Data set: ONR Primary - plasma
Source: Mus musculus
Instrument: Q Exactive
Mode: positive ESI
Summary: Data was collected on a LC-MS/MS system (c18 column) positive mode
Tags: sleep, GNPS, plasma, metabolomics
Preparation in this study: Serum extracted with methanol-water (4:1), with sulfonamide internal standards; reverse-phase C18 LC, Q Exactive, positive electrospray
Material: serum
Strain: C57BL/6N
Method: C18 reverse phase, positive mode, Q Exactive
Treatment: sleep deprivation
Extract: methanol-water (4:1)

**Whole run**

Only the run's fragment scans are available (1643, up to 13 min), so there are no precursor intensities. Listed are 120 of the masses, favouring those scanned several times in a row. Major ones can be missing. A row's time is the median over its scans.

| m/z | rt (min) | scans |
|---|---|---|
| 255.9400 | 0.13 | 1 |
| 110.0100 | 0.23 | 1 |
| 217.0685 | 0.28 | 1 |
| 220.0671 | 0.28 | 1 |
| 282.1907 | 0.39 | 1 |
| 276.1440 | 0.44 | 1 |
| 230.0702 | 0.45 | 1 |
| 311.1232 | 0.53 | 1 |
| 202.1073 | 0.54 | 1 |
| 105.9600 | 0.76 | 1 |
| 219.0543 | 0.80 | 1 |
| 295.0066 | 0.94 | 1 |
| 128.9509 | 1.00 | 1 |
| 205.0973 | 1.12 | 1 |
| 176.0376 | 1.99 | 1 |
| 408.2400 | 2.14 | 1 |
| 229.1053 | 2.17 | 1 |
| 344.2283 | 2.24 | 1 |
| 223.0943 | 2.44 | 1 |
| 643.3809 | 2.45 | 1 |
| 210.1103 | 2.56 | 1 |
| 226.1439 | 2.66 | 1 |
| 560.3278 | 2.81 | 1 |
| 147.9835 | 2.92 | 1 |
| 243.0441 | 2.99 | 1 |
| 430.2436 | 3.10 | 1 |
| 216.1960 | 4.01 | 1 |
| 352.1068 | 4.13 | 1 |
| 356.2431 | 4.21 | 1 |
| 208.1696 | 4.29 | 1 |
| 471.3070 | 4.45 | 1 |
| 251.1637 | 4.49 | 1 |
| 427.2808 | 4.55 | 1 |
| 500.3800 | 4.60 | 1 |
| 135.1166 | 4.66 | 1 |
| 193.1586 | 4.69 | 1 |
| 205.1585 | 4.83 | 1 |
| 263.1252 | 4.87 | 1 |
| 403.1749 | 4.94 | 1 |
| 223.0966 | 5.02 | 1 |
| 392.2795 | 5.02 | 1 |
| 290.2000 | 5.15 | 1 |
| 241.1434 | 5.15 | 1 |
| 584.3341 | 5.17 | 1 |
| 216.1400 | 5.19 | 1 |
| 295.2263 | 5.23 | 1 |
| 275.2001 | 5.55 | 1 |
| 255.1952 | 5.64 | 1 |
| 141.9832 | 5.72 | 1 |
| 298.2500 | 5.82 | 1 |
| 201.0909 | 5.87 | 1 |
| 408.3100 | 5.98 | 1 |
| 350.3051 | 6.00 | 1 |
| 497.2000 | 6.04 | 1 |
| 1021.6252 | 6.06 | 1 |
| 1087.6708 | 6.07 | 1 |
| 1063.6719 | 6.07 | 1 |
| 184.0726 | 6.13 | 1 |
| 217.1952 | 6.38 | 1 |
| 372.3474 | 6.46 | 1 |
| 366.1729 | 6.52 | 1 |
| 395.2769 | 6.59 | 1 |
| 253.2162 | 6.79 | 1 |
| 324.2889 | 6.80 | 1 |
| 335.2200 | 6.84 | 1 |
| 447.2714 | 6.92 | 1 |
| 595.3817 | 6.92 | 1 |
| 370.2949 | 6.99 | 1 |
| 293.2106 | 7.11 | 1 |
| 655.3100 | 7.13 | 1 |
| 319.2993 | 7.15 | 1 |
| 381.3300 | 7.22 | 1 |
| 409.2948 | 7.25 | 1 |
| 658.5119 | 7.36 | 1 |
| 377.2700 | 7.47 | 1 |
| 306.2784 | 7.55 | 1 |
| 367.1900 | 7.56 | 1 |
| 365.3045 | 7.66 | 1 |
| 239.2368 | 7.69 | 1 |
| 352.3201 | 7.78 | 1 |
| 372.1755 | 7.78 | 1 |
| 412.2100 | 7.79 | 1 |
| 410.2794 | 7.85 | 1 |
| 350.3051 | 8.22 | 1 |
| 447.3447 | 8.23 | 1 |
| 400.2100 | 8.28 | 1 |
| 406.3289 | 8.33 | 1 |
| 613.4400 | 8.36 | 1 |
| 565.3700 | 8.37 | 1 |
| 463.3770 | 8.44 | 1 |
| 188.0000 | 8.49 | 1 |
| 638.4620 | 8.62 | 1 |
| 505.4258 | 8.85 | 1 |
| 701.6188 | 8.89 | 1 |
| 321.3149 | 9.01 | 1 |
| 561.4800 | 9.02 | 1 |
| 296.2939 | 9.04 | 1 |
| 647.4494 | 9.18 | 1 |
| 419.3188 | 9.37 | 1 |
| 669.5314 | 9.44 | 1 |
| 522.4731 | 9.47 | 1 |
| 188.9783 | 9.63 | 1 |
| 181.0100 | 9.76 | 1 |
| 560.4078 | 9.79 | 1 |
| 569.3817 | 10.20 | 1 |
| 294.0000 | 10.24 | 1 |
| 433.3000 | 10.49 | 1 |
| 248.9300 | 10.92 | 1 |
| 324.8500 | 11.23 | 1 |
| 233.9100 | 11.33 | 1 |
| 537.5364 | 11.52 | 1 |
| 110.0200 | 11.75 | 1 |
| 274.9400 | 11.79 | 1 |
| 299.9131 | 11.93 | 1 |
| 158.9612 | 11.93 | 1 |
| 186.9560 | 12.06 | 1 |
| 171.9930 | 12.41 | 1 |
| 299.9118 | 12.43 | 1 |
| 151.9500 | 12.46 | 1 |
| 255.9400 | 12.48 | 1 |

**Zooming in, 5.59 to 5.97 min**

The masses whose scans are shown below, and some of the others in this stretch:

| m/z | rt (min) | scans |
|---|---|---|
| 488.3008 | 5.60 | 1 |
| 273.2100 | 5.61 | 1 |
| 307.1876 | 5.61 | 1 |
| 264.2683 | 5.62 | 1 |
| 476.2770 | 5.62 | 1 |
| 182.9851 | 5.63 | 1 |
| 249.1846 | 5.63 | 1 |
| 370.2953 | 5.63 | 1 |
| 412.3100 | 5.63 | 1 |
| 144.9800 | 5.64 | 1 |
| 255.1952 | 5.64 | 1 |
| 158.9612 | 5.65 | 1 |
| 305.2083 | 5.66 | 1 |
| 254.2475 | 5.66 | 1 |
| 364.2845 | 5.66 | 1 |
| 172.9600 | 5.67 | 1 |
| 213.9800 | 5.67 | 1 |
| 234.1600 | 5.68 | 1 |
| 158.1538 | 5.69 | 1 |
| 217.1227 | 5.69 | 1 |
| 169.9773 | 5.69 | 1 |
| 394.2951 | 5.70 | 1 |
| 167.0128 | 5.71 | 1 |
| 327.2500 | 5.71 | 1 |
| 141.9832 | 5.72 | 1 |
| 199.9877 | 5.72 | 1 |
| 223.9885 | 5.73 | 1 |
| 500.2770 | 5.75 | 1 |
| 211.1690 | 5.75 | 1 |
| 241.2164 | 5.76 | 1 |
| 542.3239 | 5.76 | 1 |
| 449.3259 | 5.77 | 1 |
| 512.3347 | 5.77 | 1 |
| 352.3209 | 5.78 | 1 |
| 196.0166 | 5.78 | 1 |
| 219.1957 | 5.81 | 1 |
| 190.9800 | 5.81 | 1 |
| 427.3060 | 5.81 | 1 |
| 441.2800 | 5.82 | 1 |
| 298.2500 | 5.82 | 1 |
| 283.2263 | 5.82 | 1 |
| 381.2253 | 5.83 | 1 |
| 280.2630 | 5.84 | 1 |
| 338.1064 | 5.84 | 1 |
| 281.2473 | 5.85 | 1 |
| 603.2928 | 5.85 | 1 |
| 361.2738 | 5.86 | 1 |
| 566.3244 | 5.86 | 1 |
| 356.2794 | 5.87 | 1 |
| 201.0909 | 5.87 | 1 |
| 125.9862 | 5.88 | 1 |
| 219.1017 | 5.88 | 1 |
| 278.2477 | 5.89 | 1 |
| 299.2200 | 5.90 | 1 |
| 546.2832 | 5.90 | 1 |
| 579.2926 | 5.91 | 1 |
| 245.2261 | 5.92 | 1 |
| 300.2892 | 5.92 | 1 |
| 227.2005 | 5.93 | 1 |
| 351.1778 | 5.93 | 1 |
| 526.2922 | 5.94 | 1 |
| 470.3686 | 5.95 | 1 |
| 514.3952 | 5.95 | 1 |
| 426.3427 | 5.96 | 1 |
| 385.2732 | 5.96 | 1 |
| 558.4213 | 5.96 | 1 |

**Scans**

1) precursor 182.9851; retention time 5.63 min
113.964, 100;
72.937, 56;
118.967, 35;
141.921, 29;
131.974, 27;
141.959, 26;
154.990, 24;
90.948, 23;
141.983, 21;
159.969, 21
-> Likely inorganic or metal-containing ion.

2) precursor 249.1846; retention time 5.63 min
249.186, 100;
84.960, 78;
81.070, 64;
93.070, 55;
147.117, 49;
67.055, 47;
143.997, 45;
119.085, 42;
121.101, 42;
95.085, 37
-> Composition C16H25O2+; not identified further.
Annotated peaks: 67.055 = C5H7+ loss of C11H18O2; 81.070 = C6H9+ loss of C10H16O2; 93.070 = C7H9+ loss of C9H16O2; 95.085 = C7H11+ loss of C9H14O2; 119.085 = C9H11+ loss of C7H14O2; 121.101 = C9H13+ loss of C7H12O2; 147.117 = C11H15+ loss of C5H10O2; 249.186 = precursor

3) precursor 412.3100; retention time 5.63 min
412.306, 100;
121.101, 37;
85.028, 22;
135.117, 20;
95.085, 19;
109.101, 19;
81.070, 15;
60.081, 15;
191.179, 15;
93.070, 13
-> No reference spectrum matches. Formula: undetermined. Fragments with one fitting formula: 135.117 C10H15+, 121.101 C9H13+, 109.101 C8H13+, 95.085 C7H11+, 93.070 C7H9+, 85.028 C4H5O2+, 81.070 C6H9+, 60.081 C3H10N+.

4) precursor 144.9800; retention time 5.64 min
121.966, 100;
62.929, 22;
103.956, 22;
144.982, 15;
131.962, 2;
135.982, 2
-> Likely inorganic or metal-containing ion. A better scan would help confirm this.

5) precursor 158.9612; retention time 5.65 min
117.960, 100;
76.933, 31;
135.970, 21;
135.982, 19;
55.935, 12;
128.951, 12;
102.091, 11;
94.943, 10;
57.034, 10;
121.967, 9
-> Likely inorganic or metal-containing ion.

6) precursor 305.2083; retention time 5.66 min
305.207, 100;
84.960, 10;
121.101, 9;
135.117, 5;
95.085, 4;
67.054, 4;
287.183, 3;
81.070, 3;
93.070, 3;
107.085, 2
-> Composition C17H30NaO3+; not identified further. This ion alone may not settle the call.
Annotated peaks: 67.054 = C5H7+; 81.070 = C6H9+; 93.070 = C7H9+; 95.085 = C7H11+; 107.085 = C8H11+ loss of C9H19NaO3; 121.101 = C9H13+ loss of C8H17NaO3; 135.117 = C10H15+ loss of C7H15NaO3; 305.207 = precursor

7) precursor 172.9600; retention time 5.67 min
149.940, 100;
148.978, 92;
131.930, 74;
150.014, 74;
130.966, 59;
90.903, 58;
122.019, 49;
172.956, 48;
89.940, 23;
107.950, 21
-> Likely inorganic or metal-containing ion.

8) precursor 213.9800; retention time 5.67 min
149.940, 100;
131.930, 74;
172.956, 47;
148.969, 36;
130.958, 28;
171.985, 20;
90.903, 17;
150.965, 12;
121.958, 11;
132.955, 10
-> Likely inorganic or metal-containing ion.

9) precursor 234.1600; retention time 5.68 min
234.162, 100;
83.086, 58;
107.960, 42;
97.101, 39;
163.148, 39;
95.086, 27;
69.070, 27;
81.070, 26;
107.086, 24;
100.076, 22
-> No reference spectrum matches. Formula: undetermined. Fragments with one fitting formula: 163.148 C12H19+, 107.086 C8H11+, 100.076 C5H10NO+, 97.101 C7H13+, 95.086 C7H11+, 83.086 C6H11+, 81.070 C6H9+, 69.070 C5H9+.

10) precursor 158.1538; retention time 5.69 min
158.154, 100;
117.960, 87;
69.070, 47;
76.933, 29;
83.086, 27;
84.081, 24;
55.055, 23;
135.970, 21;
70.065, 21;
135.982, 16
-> Ion C9H20NO+, likely [M+H]+ of C9H19NO; structure open.

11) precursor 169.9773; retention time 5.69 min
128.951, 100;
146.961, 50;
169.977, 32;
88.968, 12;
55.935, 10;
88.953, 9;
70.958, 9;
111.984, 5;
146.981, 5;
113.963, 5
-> Likely inorganic or metal-containing ion.

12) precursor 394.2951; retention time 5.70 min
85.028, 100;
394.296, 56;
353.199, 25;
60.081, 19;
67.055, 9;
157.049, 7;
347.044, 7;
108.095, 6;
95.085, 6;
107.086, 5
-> Composition C23H40NO4+; not identified further. Likely class: Fatty Acyls.
Annotated peaks: 60.081 = C3H10N+; 67.055 = C5H7+; 85.028 = C4H5O2+; 95.085 = C7H11+; 107.086 = C8H11+; 157.049 = C7H9O4+; 394.296 = precursor

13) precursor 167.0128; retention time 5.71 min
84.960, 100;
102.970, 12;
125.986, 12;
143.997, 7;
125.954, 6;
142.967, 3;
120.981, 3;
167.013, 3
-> Likely inorganic or metal-containing ion.

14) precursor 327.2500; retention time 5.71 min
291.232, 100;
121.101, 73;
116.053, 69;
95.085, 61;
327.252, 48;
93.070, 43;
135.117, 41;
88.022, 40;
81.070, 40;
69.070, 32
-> Best ion formula, uncertain: C19H35O4+.
Annotated peaks: 69.070 = C5H9+; 81.070 = C6H9+; 93.070 = C7H9+; 95.085 = C7H11+; 121.101 = C9H13+; 135.117 = C10H15+ loss of C9H20O4; 291.232 = C19H31O2+ loss of 2 H2O; 327.252 = precursor

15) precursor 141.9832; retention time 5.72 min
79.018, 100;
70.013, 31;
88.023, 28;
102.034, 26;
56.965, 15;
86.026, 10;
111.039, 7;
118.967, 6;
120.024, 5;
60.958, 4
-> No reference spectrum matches. Formula: undetermined. Fragments with one fitting formula: 79.018 C5H3O+.

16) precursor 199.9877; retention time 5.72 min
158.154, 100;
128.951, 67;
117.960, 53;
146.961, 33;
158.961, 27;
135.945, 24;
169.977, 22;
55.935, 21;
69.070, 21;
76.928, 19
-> Likely inorganic or metal-containing ion.

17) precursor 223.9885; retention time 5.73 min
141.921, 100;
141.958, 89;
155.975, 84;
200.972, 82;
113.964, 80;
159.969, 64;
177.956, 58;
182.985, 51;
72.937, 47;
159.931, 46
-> Likely inorganic or metal-containing ion.

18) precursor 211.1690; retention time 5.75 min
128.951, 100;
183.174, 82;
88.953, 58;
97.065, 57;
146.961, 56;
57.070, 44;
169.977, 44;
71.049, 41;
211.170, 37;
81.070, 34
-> Best ion formula, uncertain: C13H23O2+.
Annotated peaks: 57.070 = C4H9+ loss of C9H14O2; 71.049 = C4H7O+ loss of C9H16O; 81.070 = C6H9+ loss of C7H14O2; 97.065 = C6H9O+ loss of C7H14O; 183.174 = C12H23O+ loss of CO; 211.170 = precursor

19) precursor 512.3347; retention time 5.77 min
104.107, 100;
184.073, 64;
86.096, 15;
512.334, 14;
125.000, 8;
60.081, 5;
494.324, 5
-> Tentatively the lipid LPC 16:0;O (C24H50NO8P, [M+H]+).
Annotated peaks: 60.081 = C3H10N+; 86.096 = C5H12N+; 104.107 = C5H14NO+; 125.000 = C2H6O4P+; 184.073 = C5H15NO4P+; 494.324 = C24H49NO7P+ loss of H2O; 512.334 = precursor

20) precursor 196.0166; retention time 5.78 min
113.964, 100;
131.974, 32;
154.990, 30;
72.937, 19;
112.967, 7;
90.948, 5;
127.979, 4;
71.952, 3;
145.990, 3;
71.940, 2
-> Likely inorganic or metal-containing ion.

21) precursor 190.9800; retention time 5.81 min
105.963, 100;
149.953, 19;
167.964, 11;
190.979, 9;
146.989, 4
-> Likely inorganic or metal-containing ion.

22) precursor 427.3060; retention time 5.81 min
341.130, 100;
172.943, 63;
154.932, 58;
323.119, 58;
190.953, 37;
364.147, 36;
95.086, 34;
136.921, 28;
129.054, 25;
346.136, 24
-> Composition C24H43O6+; not identified further. A better scan would help confirm this. Much of the strong signal is not assigned to this ion.

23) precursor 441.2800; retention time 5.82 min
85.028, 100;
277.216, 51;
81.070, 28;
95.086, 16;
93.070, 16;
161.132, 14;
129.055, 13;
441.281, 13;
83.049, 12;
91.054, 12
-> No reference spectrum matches. Formula: undetermined. Fragments with one fitting formula: 161.132 C12H17+, 129.055 C6H9O3+, 95.086 C7H11+, 93.070 C7H9+, 91.054 C7H7+, 85.028 C4H5O2+, 83.049 C5H7O+, 81.070 C6H9+.

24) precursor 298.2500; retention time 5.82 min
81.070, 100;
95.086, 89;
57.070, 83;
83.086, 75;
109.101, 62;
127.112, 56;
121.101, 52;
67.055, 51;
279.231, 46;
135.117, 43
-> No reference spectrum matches. Ranked ion formulas (unconfirmed): C16H32N3O2+ 0.10. Fragments with one fitting formula: 135.117 C10H15+, 127.112 C8H15O+, 121.101 C9H13+, 109.101 C8H13+, 95.086 C7H11+, 83.086 C6H11+, 81.070 C6H9+, 67.055 C5H7+, 57.070 C4H9+.

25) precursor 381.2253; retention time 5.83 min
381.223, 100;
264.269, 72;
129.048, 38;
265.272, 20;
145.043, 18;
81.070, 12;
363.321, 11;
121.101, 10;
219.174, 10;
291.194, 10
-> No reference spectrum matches. Formula: undetermined. Fragments with one fitting formula: 121.101 C9H13+, 81.070 C6H9+.

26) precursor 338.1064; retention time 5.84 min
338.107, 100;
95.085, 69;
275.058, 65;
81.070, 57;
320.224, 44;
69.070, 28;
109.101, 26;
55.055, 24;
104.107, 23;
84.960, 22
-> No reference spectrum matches. Formula: undetermined. Fragments with one fitting formula: 109.101 C8H13+, 104.107 C5H14NO+, 95.085 C7H11+, 81.070 C6H9+, 69.070 C5H9+, 55.055 C4H7+.

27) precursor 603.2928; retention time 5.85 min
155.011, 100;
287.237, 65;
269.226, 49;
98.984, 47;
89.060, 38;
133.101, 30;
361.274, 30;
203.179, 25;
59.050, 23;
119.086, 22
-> Best ion formula, uncertain: C29H48O11P+.
Annotated peaks: 59.050 = C3H7O+; 89.060 = C4H9O2+; 98.984 = H4O4P+; 119.086 = C9H11+; 133.101 = C10H13+; 155.011 = C3H8O5P+; 203.179 = C15H23+; 269.226 = C20H29+; 287.237 = C20H31O+; 361.274 = C23H37O3+

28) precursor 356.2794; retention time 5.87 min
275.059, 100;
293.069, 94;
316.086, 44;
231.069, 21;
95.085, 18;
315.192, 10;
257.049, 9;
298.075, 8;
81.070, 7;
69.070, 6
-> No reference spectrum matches. Formula: undetermined. Fragments with one fitting formula: 95.085 C7H11+, 81.070 C6H9+, 69.070 C5H9+.

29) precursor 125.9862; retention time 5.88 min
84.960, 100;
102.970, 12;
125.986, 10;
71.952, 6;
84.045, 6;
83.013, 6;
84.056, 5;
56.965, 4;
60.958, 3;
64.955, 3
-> Likely calcium adduct ion: CaC3H4NO2+.

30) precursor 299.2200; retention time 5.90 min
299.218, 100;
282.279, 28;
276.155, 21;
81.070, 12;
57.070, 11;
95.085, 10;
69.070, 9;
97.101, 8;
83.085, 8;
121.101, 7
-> Ion C15H32NaO4+, likely [M+Na]+ of C15H32O4; structure open. Likely class: Organooxygen compounds. This ion alone may not settle the call.
Annotated peaks: 57.070 = C4H9+; 69.070 = C5H9+; 81.070 = C6H9+; 83.085 = C6H11+; 95.085 = C7H11+; 97.101 = C7H13+; 121.101 = C9H13+; 299.218 = precursor

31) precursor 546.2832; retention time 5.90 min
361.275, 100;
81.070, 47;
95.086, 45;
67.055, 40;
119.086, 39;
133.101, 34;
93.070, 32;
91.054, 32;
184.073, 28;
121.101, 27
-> Tentatively the lipid LPS 20:4 (C26H44NO9P, [M+H]+).
Annotated peaks: 67.055 = C5H7+; 81.070 = C6H9+; 91.054 = C7H7+; 93.070 = C7H9+; 95.086 = C7H11+; 119.086 = C9H11+; 121.101 = C9H13+; 133.101 = C10H13+; 184.073 = C5H15NO4P+; 361.275 = C23H37O3+ loss of C3H8NO6P

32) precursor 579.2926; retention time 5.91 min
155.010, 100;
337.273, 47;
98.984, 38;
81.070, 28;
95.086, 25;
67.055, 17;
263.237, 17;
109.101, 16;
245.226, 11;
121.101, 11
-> Best ion formula, uncertain: C27H48O11P+. Likely class: Glycerophospholipids.
Annotated peaks: 67.055 = C5H7+; 81.070 = C6H9+; 95.086 = C7H11+; 98.984 = H4O4P+; 109.101 = C8H13+; 121.101 = C9H13+; 155.010 = C3H8O5P+; 245.226 = C18H29+; 263.237 = C18H31O+; 337.273 = C21H37O3+

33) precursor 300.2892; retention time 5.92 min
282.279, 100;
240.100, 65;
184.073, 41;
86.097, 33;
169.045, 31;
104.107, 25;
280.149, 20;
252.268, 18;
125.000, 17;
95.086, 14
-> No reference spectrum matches. Formula: undetermined. Mass differences fit H2O to 282.279. Fragments with one fitting formula: 104.107 C5H14NO+, 95.086 C7H11+, 86.097 C5H12N+.

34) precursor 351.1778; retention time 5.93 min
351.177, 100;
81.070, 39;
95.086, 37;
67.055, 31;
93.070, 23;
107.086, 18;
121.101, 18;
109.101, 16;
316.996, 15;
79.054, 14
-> Ion C17H28NaO6+, likely [M+Na]+ of C17H28O6; structure open.
Annotated peaks: 67.055 = C5H7+; 79.054 = C6H7+; 81.070 = C6H9+; 93.070 = C7H9+; 95.086 = C7H11+; 107.086 = C8H11+; 109.101 = C8H13+; 121.101 = C9H13+; 351.177 = precursor
Chance of each structure for C17H28O6 [M+Na]+: CCCCCCCCCCC(C(=O)O)C1(C(=O)O)CCC(=O)O1 (0.40); none of these (0.60)

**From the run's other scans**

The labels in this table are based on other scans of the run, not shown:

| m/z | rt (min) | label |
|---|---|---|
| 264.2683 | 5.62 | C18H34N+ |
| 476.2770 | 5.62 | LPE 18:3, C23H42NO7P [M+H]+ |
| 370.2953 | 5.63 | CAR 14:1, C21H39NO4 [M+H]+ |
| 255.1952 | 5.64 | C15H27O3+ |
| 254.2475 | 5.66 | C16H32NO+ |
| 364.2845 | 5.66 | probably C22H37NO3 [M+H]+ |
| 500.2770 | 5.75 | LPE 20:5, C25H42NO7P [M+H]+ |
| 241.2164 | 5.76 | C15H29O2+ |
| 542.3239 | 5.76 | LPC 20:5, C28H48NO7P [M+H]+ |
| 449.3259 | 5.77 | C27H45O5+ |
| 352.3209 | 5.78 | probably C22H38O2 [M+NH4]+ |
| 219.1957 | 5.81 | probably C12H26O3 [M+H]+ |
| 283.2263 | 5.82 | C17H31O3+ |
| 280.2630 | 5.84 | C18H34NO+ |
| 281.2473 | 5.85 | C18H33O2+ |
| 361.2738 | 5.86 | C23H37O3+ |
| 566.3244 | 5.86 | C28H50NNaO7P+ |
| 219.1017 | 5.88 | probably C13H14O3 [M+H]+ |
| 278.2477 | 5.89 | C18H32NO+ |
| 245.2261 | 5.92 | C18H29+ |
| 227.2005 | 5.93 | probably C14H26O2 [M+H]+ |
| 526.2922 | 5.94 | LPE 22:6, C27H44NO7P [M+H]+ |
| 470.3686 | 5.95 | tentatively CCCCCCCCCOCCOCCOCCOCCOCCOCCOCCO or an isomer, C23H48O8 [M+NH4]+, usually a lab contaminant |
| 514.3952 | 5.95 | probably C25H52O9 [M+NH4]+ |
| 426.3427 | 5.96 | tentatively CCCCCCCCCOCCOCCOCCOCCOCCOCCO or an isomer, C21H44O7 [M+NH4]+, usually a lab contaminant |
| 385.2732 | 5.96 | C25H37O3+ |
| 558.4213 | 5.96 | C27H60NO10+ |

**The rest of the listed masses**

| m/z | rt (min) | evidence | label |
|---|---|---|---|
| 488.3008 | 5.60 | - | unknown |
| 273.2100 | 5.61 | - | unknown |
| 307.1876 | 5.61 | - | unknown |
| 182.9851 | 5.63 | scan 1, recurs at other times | probably an inorganic or metal-containing ion (perhaps background, or a peak's tail) |
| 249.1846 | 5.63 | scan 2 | C16H25O2+ |
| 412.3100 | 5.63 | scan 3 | unknown |
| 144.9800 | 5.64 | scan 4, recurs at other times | probably an inorganic or metal-containing ion (perhaps background, or a peak's tail) |
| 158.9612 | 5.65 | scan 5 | probably an inorganic or metal-containing ion |
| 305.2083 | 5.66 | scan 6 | probably C17H30NaO3+ |
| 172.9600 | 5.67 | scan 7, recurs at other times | probably an inorganic or metal-containing ion (perhaps background, or a peak's tail) |
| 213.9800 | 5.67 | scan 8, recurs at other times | probably an inorganic or metal-containing ion (perhaps background, or a peak's tail) |
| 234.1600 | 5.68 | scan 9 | unknown |
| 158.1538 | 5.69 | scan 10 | probably C9H19NO [M+H]+ |
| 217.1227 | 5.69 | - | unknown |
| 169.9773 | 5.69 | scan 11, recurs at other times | probably an inorganic or metal-containing ion (perhaps background, or a peak's tail) |
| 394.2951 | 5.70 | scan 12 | C23H40NO4+ |
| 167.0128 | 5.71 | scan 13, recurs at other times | probably an inorganic or metal-containing ion (perhaps background, or a peak's tail) |
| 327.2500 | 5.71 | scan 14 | tentatively C19H35O4+ |
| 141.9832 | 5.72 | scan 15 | unknown |
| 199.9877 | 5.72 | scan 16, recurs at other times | probably an inorganic or metal-containing ion (perhaps background, or a peak's tail) |
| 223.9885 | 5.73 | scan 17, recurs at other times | probably an inorganic or metal-containing ion (perhaps background, or a peak's tail) |
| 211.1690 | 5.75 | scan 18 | tentatively C13H23O2+ |
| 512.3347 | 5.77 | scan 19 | tentatively LPC 16:0;O, C24H50NO8P [M+H]+ |
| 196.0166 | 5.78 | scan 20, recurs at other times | probably an inorganic or metal-containing ion (perhaps background, or a peak's tail) |
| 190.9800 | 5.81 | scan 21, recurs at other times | probably an inorganic or metal-containing ion (perhaps background, or a peak's tail) |
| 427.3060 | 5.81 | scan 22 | probably C24H43O6+ (the spectrum may be mixed) |
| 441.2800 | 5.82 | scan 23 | unknown |
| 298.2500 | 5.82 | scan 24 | unknown |
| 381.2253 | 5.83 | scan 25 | unknown |
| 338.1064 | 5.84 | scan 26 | unknown |
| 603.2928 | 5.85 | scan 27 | tentatively C29H48O11P+ |
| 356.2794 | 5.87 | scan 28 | unknown |
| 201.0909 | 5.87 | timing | probably [M+H-H2O]+ of the molecule that gives 219.1017 (C13H14O3) |
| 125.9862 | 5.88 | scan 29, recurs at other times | probably a calcium adduct ion (perhaps background, or a peak's tail) |
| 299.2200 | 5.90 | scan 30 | probably C15H32O4 [M+Na]+ |
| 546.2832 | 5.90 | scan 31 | tentatively LPS 20:4, C26H44NO9P [M+H]+ |
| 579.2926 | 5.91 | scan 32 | tentatively C27H48O11P+ |
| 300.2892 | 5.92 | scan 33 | unknown |
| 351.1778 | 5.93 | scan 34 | probably C17H28O6 [M+Na]+ |

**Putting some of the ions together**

- At 5.88 min, 2 masses probably come from one molecule, C13H14O3: 219.1017 [M+H]+ and 201.0909 [M+H-H2O]+.